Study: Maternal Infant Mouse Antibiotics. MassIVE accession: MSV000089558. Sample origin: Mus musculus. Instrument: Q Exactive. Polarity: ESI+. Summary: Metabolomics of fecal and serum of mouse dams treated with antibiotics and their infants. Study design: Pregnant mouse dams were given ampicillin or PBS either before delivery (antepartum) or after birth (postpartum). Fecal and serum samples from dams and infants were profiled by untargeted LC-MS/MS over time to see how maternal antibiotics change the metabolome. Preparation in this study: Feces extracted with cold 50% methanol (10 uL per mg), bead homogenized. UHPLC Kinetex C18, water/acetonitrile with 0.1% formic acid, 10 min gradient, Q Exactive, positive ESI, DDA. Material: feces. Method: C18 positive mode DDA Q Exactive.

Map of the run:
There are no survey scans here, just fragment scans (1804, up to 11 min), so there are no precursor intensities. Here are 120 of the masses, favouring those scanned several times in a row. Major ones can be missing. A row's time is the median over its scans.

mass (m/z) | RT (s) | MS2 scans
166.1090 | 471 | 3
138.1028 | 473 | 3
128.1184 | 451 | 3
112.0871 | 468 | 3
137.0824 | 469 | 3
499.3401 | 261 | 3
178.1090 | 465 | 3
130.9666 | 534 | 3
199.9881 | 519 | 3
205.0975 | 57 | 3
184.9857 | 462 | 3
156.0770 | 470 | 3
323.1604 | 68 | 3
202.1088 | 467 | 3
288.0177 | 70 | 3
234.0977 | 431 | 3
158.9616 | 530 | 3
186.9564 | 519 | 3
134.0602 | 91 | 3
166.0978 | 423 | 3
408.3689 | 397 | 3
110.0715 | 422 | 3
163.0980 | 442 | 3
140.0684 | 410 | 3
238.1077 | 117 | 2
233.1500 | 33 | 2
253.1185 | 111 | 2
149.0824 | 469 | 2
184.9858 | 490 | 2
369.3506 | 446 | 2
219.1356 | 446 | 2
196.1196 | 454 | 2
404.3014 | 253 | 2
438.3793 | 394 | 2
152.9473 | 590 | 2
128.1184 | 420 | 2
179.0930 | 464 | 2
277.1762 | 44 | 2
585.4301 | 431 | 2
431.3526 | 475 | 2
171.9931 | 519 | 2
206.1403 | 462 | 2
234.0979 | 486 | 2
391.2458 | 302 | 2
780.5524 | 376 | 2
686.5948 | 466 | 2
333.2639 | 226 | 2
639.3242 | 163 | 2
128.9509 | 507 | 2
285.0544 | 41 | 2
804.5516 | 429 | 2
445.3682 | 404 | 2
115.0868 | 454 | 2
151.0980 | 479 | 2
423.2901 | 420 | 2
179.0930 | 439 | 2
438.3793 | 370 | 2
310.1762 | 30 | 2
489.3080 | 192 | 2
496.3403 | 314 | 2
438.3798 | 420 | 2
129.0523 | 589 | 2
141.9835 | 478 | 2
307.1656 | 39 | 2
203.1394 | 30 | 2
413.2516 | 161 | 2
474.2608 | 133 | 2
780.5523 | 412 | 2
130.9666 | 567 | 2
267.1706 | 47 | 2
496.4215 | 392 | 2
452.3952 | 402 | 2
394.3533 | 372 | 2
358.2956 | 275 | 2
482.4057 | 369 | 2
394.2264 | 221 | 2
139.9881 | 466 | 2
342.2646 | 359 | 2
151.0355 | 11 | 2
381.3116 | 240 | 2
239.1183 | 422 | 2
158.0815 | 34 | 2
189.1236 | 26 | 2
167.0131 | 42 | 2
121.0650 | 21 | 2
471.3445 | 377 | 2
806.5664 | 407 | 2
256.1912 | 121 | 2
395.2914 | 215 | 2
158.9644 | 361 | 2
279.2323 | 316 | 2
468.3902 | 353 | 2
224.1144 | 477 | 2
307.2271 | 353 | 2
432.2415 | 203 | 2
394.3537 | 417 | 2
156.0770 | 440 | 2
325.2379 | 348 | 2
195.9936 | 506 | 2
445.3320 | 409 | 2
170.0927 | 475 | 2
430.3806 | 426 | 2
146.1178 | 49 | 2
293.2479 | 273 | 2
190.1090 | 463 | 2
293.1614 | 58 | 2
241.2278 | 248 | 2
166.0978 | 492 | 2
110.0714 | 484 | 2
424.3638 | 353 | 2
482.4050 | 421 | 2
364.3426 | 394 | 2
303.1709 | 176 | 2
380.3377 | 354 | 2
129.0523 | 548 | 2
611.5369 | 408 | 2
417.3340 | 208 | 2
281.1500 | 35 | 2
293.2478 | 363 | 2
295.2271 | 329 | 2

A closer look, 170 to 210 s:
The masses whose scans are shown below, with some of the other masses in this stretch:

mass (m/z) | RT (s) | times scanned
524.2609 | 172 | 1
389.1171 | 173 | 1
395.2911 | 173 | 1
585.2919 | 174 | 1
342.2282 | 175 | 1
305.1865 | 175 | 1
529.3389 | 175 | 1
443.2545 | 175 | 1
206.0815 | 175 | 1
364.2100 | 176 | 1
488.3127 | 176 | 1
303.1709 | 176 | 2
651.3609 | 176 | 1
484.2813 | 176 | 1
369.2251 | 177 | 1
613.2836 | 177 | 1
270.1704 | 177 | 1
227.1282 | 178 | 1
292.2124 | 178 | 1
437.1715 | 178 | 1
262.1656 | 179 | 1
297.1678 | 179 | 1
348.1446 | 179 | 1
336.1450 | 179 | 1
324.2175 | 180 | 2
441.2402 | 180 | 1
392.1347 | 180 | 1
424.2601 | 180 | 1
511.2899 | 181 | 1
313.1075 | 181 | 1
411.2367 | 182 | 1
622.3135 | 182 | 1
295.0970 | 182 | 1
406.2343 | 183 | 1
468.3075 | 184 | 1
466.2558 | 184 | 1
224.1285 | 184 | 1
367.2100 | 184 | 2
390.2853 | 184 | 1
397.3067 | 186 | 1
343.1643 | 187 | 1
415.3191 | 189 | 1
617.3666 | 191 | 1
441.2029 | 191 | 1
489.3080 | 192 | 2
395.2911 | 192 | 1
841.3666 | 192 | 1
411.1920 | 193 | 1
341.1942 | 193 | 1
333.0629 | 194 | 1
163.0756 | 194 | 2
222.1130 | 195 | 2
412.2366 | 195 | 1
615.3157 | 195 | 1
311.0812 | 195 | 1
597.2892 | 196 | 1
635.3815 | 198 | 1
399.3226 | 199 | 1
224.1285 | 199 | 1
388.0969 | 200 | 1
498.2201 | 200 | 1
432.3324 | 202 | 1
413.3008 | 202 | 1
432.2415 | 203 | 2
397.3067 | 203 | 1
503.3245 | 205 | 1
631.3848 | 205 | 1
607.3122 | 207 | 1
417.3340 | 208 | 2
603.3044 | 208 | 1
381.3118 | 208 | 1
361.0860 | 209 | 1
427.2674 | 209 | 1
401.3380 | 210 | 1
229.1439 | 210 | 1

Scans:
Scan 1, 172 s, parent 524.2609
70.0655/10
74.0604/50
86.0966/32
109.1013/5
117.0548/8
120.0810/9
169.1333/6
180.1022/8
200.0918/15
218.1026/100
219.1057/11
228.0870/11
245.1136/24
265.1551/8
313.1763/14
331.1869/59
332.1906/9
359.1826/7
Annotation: Formula candidates: C25H38N3O9+ 0.52. Top candidate: [M+H]+ of C25H37N3O9. Under C25H38N3O9+: fragment formulas: 359.1826 C16H27N2O7+, 331.1869 C15H27N2O6+, 313.1763 C15H25N2O5+, 265.1551 C14H21N2O3+, 245.1136 C10H17N2O5+, 228.0870 C10H14NO5+, 218.1026 C9H16NO5+, 200.0918 C9H14NO4+, 180.1022 C10H14NO2+, 169.1333 C9H17N2O+, 120.0810 C8H10N+, 117.0548 C5H9O3+, 109.1013 C8H13+, 86.0966 C5H12N+, 74.0604 C3H8NO+, 70.0655 C4H8N+. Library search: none.

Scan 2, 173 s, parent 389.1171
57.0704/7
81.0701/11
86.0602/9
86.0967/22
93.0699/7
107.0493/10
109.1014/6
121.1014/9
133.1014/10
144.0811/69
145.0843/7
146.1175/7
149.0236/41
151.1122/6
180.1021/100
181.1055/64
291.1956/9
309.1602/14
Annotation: Ion formula probably C19H21N2O5S+. Estimated probability 0.53.
Chance of each structure for C19H20N2O5S [M+H]+: O=C(CCc1ccc(OS(=O)(=O)O)cc1)NCCc1c[nH]c2ccccc12 (in silico) 15%; other 85%
Fragment ions: 57.0704 C4H9+; 81.0701 C6H9+; 86.0602 C4H8NO+; 86.0967 C5H12N+; 93.0699 C7H9+; 107.0493 C7H7O+; 109.1014 C8H13+; 121.1014 C9H13+; 133.1014 C10H13+; 144.0811 C10H10N+; 149.0236 C8H5O3+; 151.1122 C10H15O+; 180.1021 C10H14NO2+; 181.1055 C11H17S+; 309.1602 C19H21N2O2+

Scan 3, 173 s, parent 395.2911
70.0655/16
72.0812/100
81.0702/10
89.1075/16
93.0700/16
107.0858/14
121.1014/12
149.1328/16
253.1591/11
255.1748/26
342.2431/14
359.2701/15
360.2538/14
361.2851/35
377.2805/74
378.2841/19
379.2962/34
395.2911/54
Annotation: Ion C22H39N2O4+, likely [M+H]+ of C22H38N2O4; structure open. Estimated probability 0.89.
Fragment ions: 70.0655 C4H8N+; 72.0812 C4H10N+; 81.0702 C6H9+; 89.1075 C4H13N2+; 93.0700 C7H9+; 107.0858 C8H11+; 121.1014 C9H13+; 149.1328 C11H17+; 342.2431 C22H32NO2+; 359.2701 C22H35N2O2+; 360.2538 C22H34NO3+; 377.2805 C22H37N2O3+; 395.2911 C22H39N2O4+ (precursor)

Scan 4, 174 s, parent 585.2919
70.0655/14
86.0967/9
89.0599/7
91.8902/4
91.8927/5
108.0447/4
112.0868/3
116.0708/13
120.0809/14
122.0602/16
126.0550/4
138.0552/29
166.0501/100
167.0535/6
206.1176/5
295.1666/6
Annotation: Low-mass fragments fit 138.0552 C7H8NO2+, 122.0602 C7H8NO+, 120.0809 C8H10N+, 116.0708 C5H10NO2+, 89.0599 C4H9O2+, 86.0967 C5H12N+, 70.0655 C4H8N+. No confident formula. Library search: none.

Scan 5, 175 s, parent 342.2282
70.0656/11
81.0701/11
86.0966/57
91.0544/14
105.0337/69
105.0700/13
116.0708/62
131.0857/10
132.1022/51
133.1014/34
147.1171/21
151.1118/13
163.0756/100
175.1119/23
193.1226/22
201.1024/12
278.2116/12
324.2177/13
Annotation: Ion C18H32NO5+, likely [M+H]+ of C18H31NO5; structure open. Estimated probability 0.95. Likely class: Carboxylic acids and derivatives.
Fragment ions: 70.0656 C4H8N+; 81.0701 C6H9+; 86.0966 C5H12N+; 91.0544 C7H7+; 105.0337 C7H5O+; 105.0700 C8H9+; 116.0708 C5H10NO2+; 131.0857 C10H11+; 132.1022 C6H14NO2+; 133.1014 C10H13+; 147.1171 C11H15+; 151.1118 C10H15O+; 163.0756 C10H11O2+; 175.1119 C12H15O+; 193.1226 C12H17O2+; 278.2116 C17H28NO2+; 324.2177 C18H30NO4+

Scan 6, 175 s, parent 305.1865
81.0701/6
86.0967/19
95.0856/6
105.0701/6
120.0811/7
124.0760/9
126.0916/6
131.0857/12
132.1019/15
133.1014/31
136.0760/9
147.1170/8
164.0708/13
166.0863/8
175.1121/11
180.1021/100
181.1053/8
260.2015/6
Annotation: Ion formula probably C17H25N2O3+. The call may need more than this one scan. Estimated probability 0.71.
Chance of each structure for C17H24N2O3 [M+H]+: CC(NC(Cc1ccccc1)C(=O)O)C(=O)NC1CCCC1 (in silico) 11%; other 89%
Fragment ions: 81.0701 C6H9+; 86.0967 C5H12N+; 95.0856 C7H11+; 105.0701 C8H9+; 120.0811 C8H10N+; 124.0760 C7H10NO+; 126.0916 C7H12NO+; 131.0857 C10H11+; 132.1019 C6H14NO2+; 133.1014 C10H13+; 136.0760 C8H10NO+; 147.1170 C11H15+; 164.0708 C9H10NO2+; 166.0863 C9H12NO2+; 175.1121 C12H15O+; 180.1021 C10H14NO2+

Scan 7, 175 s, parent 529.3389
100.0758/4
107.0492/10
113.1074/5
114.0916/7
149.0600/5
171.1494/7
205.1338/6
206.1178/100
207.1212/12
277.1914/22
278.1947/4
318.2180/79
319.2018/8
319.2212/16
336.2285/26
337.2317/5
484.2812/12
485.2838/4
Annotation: Neutral losses: C2H7N to 484.2812. Low-mass fragments fit 171.1494 C9H19N2O+, 114.0916 C6H12NO+, 113.1074 C6H13N2+, 107.0492 C7H7O+. Formula candidates: C29H45N4O5+ 0.15. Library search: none.

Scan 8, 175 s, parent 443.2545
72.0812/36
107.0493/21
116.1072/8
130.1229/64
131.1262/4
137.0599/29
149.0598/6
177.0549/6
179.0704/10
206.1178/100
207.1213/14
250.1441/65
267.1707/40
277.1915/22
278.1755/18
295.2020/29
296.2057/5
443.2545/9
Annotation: Ion C25H35N2O5+, likely [M+H]+ of C25H34N2O5; structure open. Estimated probability 0.77.
Chance of each structure for C25H34N2O5 [M+H]+: O=C(CCc1ccc(O)cc1)NCCCN(CCCCO)C(=O)CCc1ccc(O)cc1 (in silico) 18%; other 82%
Fragment ions: 72.0812 C4H10N+; 107.0493 C7H7O+; 116.1072 C6H14NO+; 130.1229 C7H16NO+; 137.0599 C8H9O2+; 149.0598 C9H9O2+; 177.0549 C10H9O3+; 179.0704 C10H11O3+; 206.1178 C12H16NO2+; 250.1441 C14H20NO3+; 267.1707 C14H23N2O3+; 277.1915 C16H25N2O2+; 278.1755 C16H24NO3+; 295.2020 C16H27N2O3+; 443.2545 C25H35N2O5+ (precursor)

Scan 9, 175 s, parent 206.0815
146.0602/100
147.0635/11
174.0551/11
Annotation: Likely calcium adduct ion: CaC5H16N3O3+. Estimated probability 0.82.

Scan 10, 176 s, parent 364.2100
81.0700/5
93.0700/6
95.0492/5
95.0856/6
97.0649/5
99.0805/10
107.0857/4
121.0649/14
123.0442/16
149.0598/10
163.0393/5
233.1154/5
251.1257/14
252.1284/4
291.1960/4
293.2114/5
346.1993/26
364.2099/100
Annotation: Appears at about the same time as scan 5, and together they fit one molecule, C18H31NO5, as [M+H]+ there and [M+Na]+ here. That would make the ion C18H31NNaO5+.
Fragment ions: 81.0700 C6H9+; 93.0700 C7H9+; 95.0492 C6H7O+; 95.0856 C7H11+; 97.0649 C6H9O+; 99.0805 C6H11O+; 107.0857 C8H11+; 121.0649 C8H9O+; 123.0442 C7H7O2+; 149.0598 C9H9O2+; 163.0393 C9H7O3+; 233.1154 C12H18NaO3+; 251.1257 C12H20NaO4+; 291.1960 C18H27O3+; 293.2114 C18H29O3+; 346.1993 C18H29NNaO4+; 364.2099 C18H31NNaO5+ (precursor)

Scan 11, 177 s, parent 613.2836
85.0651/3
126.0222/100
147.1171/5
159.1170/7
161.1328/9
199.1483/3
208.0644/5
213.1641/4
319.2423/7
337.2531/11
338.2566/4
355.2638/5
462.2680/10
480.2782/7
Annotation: Ion C26H49N2O10S2+, likely [M+NH4]+ of C26H45NO10S2; structure open. Estimated probability 0.91. Likely class: Steroids and steroid derivatives.
Chance of each structure for C26H45NO10S2 [M+NH4]+: CC(CCC(=O)NCCS(=O)(=O)O)C1CCC2C3C(OS(=O)(=O)O)C(O)C4CC(O)CCC4(C)C3CCC12C 14%; other 86%
Fragment ions: 126.0222 C2H8NO3S+; 147.1171 C11H15+; 159.1170 C12H15+; 161.1328 C12H17+; 208.0644 C7H14NO4S+; 355.2638 C24H35O2+

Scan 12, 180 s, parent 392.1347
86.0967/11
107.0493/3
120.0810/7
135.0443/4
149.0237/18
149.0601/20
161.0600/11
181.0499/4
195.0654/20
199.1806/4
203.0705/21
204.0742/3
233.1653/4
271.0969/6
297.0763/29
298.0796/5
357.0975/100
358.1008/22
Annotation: Ion C19H22NO8+, likely [M+NH4]+ of C19H18O8; structure open. Estimated probability 0.95.
Fragment ions: 149.0237 C8H5O3+; 149.0601 C9H9O2+; 161.0600 C10H9O2+; 181.0499 C9H9O4+; 195.0654 C10H11O4+; 203.0705 C12H11O3+; 271.0969 C16H15O4+; 297.0763 C17H13O5+; 357.0975 C19H17O7+

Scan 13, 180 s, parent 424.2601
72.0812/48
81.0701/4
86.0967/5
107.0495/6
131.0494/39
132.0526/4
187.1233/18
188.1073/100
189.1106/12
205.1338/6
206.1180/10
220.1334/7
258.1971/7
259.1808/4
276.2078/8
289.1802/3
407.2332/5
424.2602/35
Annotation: Ion C25H34N3O3+, likely [M+H]+ of C25H33N3O3; structure open. Estimated probability 0.91.
Fragment ions: 72.0812 C4H10N+; 86.0967 C5H12N+; 107.0495 C7H7O+; 131.0494 C9H7O+; 187.1233 C12H15N2+; 188.1073 C12H14NO+; 205.1338 C12H17N2O+; 206.1180 C12H16NO2+; 220.1334 C13H18NO2+; 258.1971 C16H24N3+; 276.2078 C16H26N3O+; 407.2332 C25H31N2O3+; 424.2602 C25H34N3O3+ (precursor)

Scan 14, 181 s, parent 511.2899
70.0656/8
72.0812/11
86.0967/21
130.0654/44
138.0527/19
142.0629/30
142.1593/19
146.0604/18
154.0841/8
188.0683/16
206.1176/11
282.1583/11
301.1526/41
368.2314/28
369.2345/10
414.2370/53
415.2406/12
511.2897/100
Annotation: Ion C26H40N4NaO5+, likely [M+Na]+ of C26H40N4O5; structure open. Estimated probability 0.95. Likely class: Polypeptides.
Fragment ions: 70.0656 C4H8N+; 72.0812 C4H10N+; 86.0967 C5H12N+; 130.0654 C9H8N+; 138.0527 C5H9NNaO2+; 142.0629 C8H9NNa+; 142.1593 C9H20N+; 146.0604 C9H8NO+; 154.0841 C6H13NNaO2+; 188.0683 C9H11NNaO2+; 206.1176 C12H16NO2+; 282.1583 C15H21N3NaO+; 301.1526 C15H22N2NaO3+; 368.2314 C20H31N3NaO2+; 414.2370 C21H33N3NaO4+; 511.2897 C26H40N4NaO5+ (precursor)

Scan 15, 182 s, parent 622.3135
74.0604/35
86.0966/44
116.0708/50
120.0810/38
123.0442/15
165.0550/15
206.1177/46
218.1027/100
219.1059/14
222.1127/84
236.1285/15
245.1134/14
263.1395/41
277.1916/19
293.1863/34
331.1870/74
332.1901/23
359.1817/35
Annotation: Ion formula probably C34H44N3O8+. Estimated probability 0.61.
Chance of each structure for C34H43N3O8 [M+H]+: O=C(CCc1ccc(O)c(O)c1)NCCCCN(CCCNC(=O)CCc1cccc(O)c1)C(=O)CCc1ccc(O)c(O)c1 (in silico) 11%; O=C(CCc1ccc(O)c(O)c1)NCCCCN(CCCNC(=O)CCc1ccc(O)cc1)C(=O)CCc1ccc(O)c(O)c1 (in silico) 4%; other 85%
Fragment ions: 74.0604 C3H8NO+; 86.0966 C5H12N+; 116.0708 C5H10NO2+; 120.0810 C8H10N+; 123.0442 C7H7O2+; 165.0550 C9H9O3+; 206.1177 C12H16NO2+; 218.1027 C9H16NO5+; 222.1127 C12H16NO3+; 236.1285 C13H18NO3+; 245.1134 C10H17N2O5+; 263.1395 C14H19N2O3+; 277.1916 C16H25N2O2+; 293.1863 C16H25N2O3+; 331.1870 C15H27N2O6+; 359.1817 C16H27N2O7+

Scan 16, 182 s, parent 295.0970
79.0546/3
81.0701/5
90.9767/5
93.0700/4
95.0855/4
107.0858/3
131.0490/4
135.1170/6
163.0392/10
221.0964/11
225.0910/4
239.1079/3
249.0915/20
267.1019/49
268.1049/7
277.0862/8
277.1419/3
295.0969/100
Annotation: The ion is C18H15O4+. Estimated probability 0.99.
Fragment ions: 79.0546 C6H7+; 81.0701 C6H9+; 93.0700 C7H9+; 131.0490 C9H7O+; 163.0392 C9H7O3+; 221.0964 C16H13O+; 225.0910 C15H13O2+; 239.1079 C16H15O2+; 249.0915 C17H13O2+; 267.1019 C17H15O3+; 277.0862 C18H13O3+; 295.0969 C18H15O4+ (precursor)

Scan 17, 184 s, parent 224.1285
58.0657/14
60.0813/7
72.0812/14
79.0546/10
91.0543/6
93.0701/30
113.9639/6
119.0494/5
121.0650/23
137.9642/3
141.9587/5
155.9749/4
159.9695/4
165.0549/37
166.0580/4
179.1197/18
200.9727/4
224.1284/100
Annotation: The ion is C12H18NO3+. Estimated probability 1.00.
Fragment ions: 58.0657 C3H8N+; 60.0813 C3H10N+; 72.0812 C4H10N+; 79.0546 C6H7+; 91.0543 C7H7+; 93.0701 C7H9+; 119.0494 C8H7O+; 121.0650 C8H9O+; 165.0549 C9H9O3+; 224.1284 C12H18NO3+ (precursor)

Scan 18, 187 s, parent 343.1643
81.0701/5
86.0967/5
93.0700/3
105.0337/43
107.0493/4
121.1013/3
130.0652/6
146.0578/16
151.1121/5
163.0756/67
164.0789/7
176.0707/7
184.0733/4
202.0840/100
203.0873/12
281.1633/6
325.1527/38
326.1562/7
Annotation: Neutral losses: H2O to 325.1527. Low-mass fragments fit 130.0652 C9H8N+, 86.0967 C5H12N+. No confident formula. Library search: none.

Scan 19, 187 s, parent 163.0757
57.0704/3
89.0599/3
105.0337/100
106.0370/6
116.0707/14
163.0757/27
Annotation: The ion is C10H11O2+. Estimated probability 1.00.
Chance of each structure for C10H10O2 [M+H]+: Benzoylacetone, CC(=O)CC(=O)c1ccccc1 48%; Allyl benzoate, C=CCOC(=O)c1ccccc1 10%; other 42%
Fragment ions: 105.0337 C7H5O+; 163.0757 C10H11O2+ (precursor)

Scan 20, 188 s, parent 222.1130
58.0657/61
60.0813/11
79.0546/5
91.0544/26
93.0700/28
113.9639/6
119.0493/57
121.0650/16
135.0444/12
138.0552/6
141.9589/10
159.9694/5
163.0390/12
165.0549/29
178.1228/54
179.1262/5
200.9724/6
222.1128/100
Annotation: The ion is C12H16NO3+. Estimated probability 1.00.
Fragment ions: 58.0657 C3H8N+; 60.0813 C3H10N+; 79.0546 C6H7+; 91.0544 C7H7+; 93.0700 C7H9+; 119.0493 C8H7O+; 121.0650 C8H9O+; 135.0444 C8H7O2+; 138.0552 C7H8NO2+; 163.0390 C9H7O3+; 165.0549 C9H9O3+; 178.1228 C11H16NO+; 222.1128 C12H16NO3+ (precursor)

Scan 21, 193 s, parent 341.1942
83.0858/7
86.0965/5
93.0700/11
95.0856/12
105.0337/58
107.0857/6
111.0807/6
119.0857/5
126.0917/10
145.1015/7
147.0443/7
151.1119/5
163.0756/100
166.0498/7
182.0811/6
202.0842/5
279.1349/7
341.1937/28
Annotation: Ion C16H30NaO6+, likely [M+Na]+ of C16H30O6; structure open. Another ion of the same compound would help confirm this. Estimated probability 0.90.
Fragment ions: 83.0858 C6H11+; 93.0700 C7H9+; 95.0856 C7H11+; 105.0337 C7H5O+; 107.0857 C8H11+; 111.0807 C7H11O+; 119.0857 C9H11+; 145.1015 C11H13+; 147.0443 C9H7O2+; 151.1119 C10H15O+; 163.0756 C10H11O2+; 341.1937 C16H30NaO6+ (precursor)

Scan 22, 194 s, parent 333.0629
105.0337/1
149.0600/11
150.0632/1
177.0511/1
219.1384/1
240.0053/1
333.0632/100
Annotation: [M+Na]+ of C12H14N4O4S, probably Sulfadimethoxine, COc1cc(NS(=O)(=O)c2ccc(N)cc2)nc(OC)n1. Estimated probability 0.74. Likely class: Benzene and substituted derivatives. Another ion of the same compound would help confirm this.
Fragment ions: 105.0337 C7H5O+; 149.0600 C9H9O2+; 240.0053 C6H7N3NaO4S+; 333.0632 C12H14N4NaO4S+ (precursor)

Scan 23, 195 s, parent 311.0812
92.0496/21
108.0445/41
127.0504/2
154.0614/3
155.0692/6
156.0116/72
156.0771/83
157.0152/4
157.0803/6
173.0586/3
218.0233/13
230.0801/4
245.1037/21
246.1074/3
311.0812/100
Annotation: Elutes with scan 22, and together they fit one molecule, C12H14N4O4S, as [M+Na]+ there and [M+H]+ here. Putatively Sulfadimethoxine (C12H14N4O4S, [M+H]+): COc1cc(NS(=O)(=O)c2ccc(N)cc2)nc(OC)n1 Could also be Sulfadoxine (COc1ncnc(NS(=O)(=O)c2ccc(N)cc2)c1OC).
Fragment ions: 92.0496 C6H6N+; 108.0445 C6H6NO+; 127.0504 C5H7N2O2+; 154.0614 C6H8N3O2+; 156.0116 C6H6NO2S+; 156.0771 C6H10N3O2+; 218.0233 C6H8N3O4S+; 245.1037 C12H13N4O2+; 311.0812 C12H15N4O4S+ (precursor)

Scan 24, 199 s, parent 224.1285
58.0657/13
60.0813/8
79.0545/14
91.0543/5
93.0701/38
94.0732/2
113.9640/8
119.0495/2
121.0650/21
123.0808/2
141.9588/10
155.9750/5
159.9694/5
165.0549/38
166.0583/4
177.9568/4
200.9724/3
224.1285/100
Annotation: The ion is C12H18NO3+. Estimated probability 1.00.
Fragment ions: 58.0657 C3H8N+; 60.0813 C3H10N+; 79.0545 C6H7+; 91.0543 C7H7+; 93.0701 C7H9+; 119.0495 C8H7O+; 121.0650 C8H9O+; 123.0808 C8H11O+; 165.0549 C9H9O3+; 224.1285 C12H18NO3+ (precursor)

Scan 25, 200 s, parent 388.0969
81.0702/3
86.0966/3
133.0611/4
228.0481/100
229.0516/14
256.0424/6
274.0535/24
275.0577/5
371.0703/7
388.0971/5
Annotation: Ion formula probably C18H18N3O5S+. Estimated probability 0.69.
Fragment ions: 133.0611 C4H9N2O3+; 228.0481 C13H10NOS+; 256.0424 C14H10NO2S+; 274.0535 C14H12NO3S+; 371.0703 C18H15N2O5S+; 388.0971 C18H18N3O5S+ (precursor)

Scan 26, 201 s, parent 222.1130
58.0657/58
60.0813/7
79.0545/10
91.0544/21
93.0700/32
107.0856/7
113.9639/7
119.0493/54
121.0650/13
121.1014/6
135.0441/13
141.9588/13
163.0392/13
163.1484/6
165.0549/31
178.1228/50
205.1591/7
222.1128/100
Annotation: The ion is C12H16NO3+. Estimated probability 1.00.
Fragment ions: 58.0657 C3H8N+; 60.0813 C3H10N+; 79.0545 C6H7+; 91.0544 C7H7+; 93.0700 C7H9+; 107.0856 C8H11+; 119.0493 C8H7O+; 121.0650 C8H9O+; 121.1014 C9H13+; 135.0441 C8H7O2+; 163.0392 C9H7O3+; 165.0549 C9H9O3+; 178.1228 C11H16NO+; 222.1128 C12H16NO3+ (precursor)

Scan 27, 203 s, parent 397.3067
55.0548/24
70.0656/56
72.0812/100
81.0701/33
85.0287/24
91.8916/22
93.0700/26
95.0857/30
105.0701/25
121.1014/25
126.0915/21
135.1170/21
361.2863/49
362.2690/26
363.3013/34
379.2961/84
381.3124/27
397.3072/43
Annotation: The ion is C22H41N2O4+. Estimated probability 0.98.
Fragment ions: 55.0548 C4H7+; 70.0656 C4H8N+; 72.0812 C4H10N+; 81.0701 C6H9+; 85.0287 C4H5O2+; 93.0700 C7H9+; 95.0857 C7H11+; 105.0701 C8H9+; 121.1014 C9H13+; 126.0915 C7H12NO+; 135.1170 C10H15+; 361.2863 C22H37N2O2+; 362.2690 C22H36NO3+; 379.2961 C22H39N2O3+; 397.3072 C22H41N2O4+ (precursor)

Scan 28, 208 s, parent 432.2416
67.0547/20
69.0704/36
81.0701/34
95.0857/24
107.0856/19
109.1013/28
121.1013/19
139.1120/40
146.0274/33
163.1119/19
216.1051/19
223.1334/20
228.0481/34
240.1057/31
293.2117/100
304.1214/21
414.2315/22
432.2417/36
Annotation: Ion formula probably C21H38NO6S+. This scan alone may not settle the call. Estimated probability 0.72.
Fragment ions: 67.0547 C5H7+; 69.0704 C5H9+; 81.0701 C6H9+; 95.0857 C7H11+; 107.0856 C8H11+; 109.1013 C8H13+; 121.1013 C9H13+; 139.1120 C9H15O+; 146.0274 C5H8NO2S+; 163.1119 C11H15O+; 216.1051 C10H18NO2S+; 223.1334 C13H19O3+; 228.0481 C13H10NOS+; 240.1057 C12H18NO2S+; 293.2117 C18H29O3+; 304.1214 C13H22NO5S+; 414.2315 C21H36NO5S+; 432.2417 C21H38NO6S+ (precursor)

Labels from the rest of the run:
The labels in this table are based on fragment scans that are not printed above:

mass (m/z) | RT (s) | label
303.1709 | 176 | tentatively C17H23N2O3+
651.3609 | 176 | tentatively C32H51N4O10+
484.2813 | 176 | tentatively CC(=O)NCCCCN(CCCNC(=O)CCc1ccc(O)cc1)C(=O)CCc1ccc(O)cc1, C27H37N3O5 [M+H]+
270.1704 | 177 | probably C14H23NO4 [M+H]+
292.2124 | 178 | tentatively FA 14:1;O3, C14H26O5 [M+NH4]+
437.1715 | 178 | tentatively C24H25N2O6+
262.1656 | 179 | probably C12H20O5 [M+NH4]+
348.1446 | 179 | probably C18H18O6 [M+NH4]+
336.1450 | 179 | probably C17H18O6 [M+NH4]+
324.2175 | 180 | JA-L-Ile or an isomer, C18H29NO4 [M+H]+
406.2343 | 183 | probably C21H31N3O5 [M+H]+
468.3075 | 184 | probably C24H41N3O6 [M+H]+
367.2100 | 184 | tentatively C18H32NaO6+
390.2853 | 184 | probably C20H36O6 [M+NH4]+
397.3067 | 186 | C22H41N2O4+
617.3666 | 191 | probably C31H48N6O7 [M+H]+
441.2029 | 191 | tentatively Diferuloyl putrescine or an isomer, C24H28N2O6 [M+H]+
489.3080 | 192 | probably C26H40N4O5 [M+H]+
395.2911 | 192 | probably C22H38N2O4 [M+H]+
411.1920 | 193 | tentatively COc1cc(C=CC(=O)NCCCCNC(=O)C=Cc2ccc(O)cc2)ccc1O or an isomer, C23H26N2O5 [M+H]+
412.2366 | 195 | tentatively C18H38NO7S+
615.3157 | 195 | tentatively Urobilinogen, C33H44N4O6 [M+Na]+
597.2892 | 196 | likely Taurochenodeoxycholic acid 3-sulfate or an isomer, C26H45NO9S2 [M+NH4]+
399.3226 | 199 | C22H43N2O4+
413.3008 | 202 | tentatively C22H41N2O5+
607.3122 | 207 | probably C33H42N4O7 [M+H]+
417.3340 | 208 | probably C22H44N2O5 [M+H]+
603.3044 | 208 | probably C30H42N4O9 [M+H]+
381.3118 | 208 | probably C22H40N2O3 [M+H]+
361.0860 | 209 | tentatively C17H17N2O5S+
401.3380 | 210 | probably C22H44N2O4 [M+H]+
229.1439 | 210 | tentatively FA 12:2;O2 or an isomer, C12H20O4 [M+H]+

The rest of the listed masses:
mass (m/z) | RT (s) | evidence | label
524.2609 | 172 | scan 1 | not assigned
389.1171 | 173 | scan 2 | tentatively C19H21N2O5S+
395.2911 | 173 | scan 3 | probably C22H38N2O4 [M+H]+
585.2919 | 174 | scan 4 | not assigned
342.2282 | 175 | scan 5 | probably C18H31NO5 [M+H]+
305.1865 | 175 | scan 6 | tentatively C17H25N2O3+
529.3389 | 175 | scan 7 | not assigned
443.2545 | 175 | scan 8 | probably C25H34N2O5 [M+H]+
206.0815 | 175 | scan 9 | probably a calcium adduct ion
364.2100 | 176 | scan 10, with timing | probably [M+Na]+ of the molecule that gives 342.2282 (C18H31NO5)
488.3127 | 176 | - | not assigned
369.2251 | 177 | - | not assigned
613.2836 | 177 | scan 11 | probably C26H45NO10S2 [M+NH4]+
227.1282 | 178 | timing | probably [M+H-H2O]+ of the molecule that gives 262.1656 (C12H20O5)
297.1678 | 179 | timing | probably [M+Na]+ of the molecule that gives 292.2124 (tentatively FA 14:1;O3)
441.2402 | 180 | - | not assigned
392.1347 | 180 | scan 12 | probably C19H18O8 [M+NH4]+
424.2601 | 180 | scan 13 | probably C25H33N3O3 [M+H]+
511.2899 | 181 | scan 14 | probably C26H40N4O5 [M+Na]+
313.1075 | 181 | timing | probably [M+H-H2O]+ of the molecule that gives 348.1446 (C18H18O6)
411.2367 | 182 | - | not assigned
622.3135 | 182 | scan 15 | tentatively C34H44N3O8+
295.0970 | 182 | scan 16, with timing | probably [M+H-2H2O]+ of the molecule that gives 348.1446 (C18H18O6)
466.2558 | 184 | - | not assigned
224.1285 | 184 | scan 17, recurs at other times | C12H18NO3+ (perhaps background, or a peak's tail)
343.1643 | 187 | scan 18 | not assigned
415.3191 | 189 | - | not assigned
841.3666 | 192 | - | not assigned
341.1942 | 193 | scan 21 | probably C16H30O6 [M+Na]+
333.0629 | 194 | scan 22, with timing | probably [M+Na]+ of the molecule that gives 311.0812 (putatively Sulfadimethoxine or an isomer), often an added standard
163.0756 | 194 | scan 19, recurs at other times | C10H11O2+ (perhaps background, or a peak's tail)
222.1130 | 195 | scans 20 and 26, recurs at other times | C12H16NO3+ (perhaps background, or a peak's tail)
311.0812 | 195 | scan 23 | putatively Sulfadimethoxine or an isomer, C12H14N4O4S [M+H]+, often an added standard
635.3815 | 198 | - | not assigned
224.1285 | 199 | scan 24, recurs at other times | C12H18NO3+ (perhaps background, or a peak's tail)
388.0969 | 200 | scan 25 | tentatively C18H18N3O5S+
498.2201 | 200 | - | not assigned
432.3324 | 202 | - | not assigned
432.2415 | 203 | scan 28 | tentatively C21H38NO6S+
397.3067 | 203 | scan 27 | C22H41N2O4+
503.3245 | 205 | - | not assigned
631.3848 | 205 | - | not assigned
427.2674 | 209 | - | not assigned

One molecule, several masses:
- At 175 s, 2 masses probably come from one molecule, C18H31NO5: 342.2282 [M+H]+ and 364.2100 [M+Na]+.
- At 178 s, 2 masses probably come from one molecule, tentatively FA 14:1;O3 (C14H26O5): 292.2124 [M+NH4]+ and 297.1678 [M+Na]+.
- At 179 s, 2 masses probably come from one molecule, C12H20O5: 262.1656 [M+NH4]+ and 227.1282 [M+H-H2O]+.
- At 179 s, 3 masses probably come from one molecule, C18H18O6: 348.1446 [M+NH4]+, 313.1075 [M+H-H2O]+ and 295.0970 [M+H-2H2O]+.
- At 195 s, 2 masses probably come from one molecule, putatively Sulfadimethoxine or an isomer (C12H14N4O4S), often an added standard: 311.0812 [M+H]+ and 333.0629 [M+Na]+.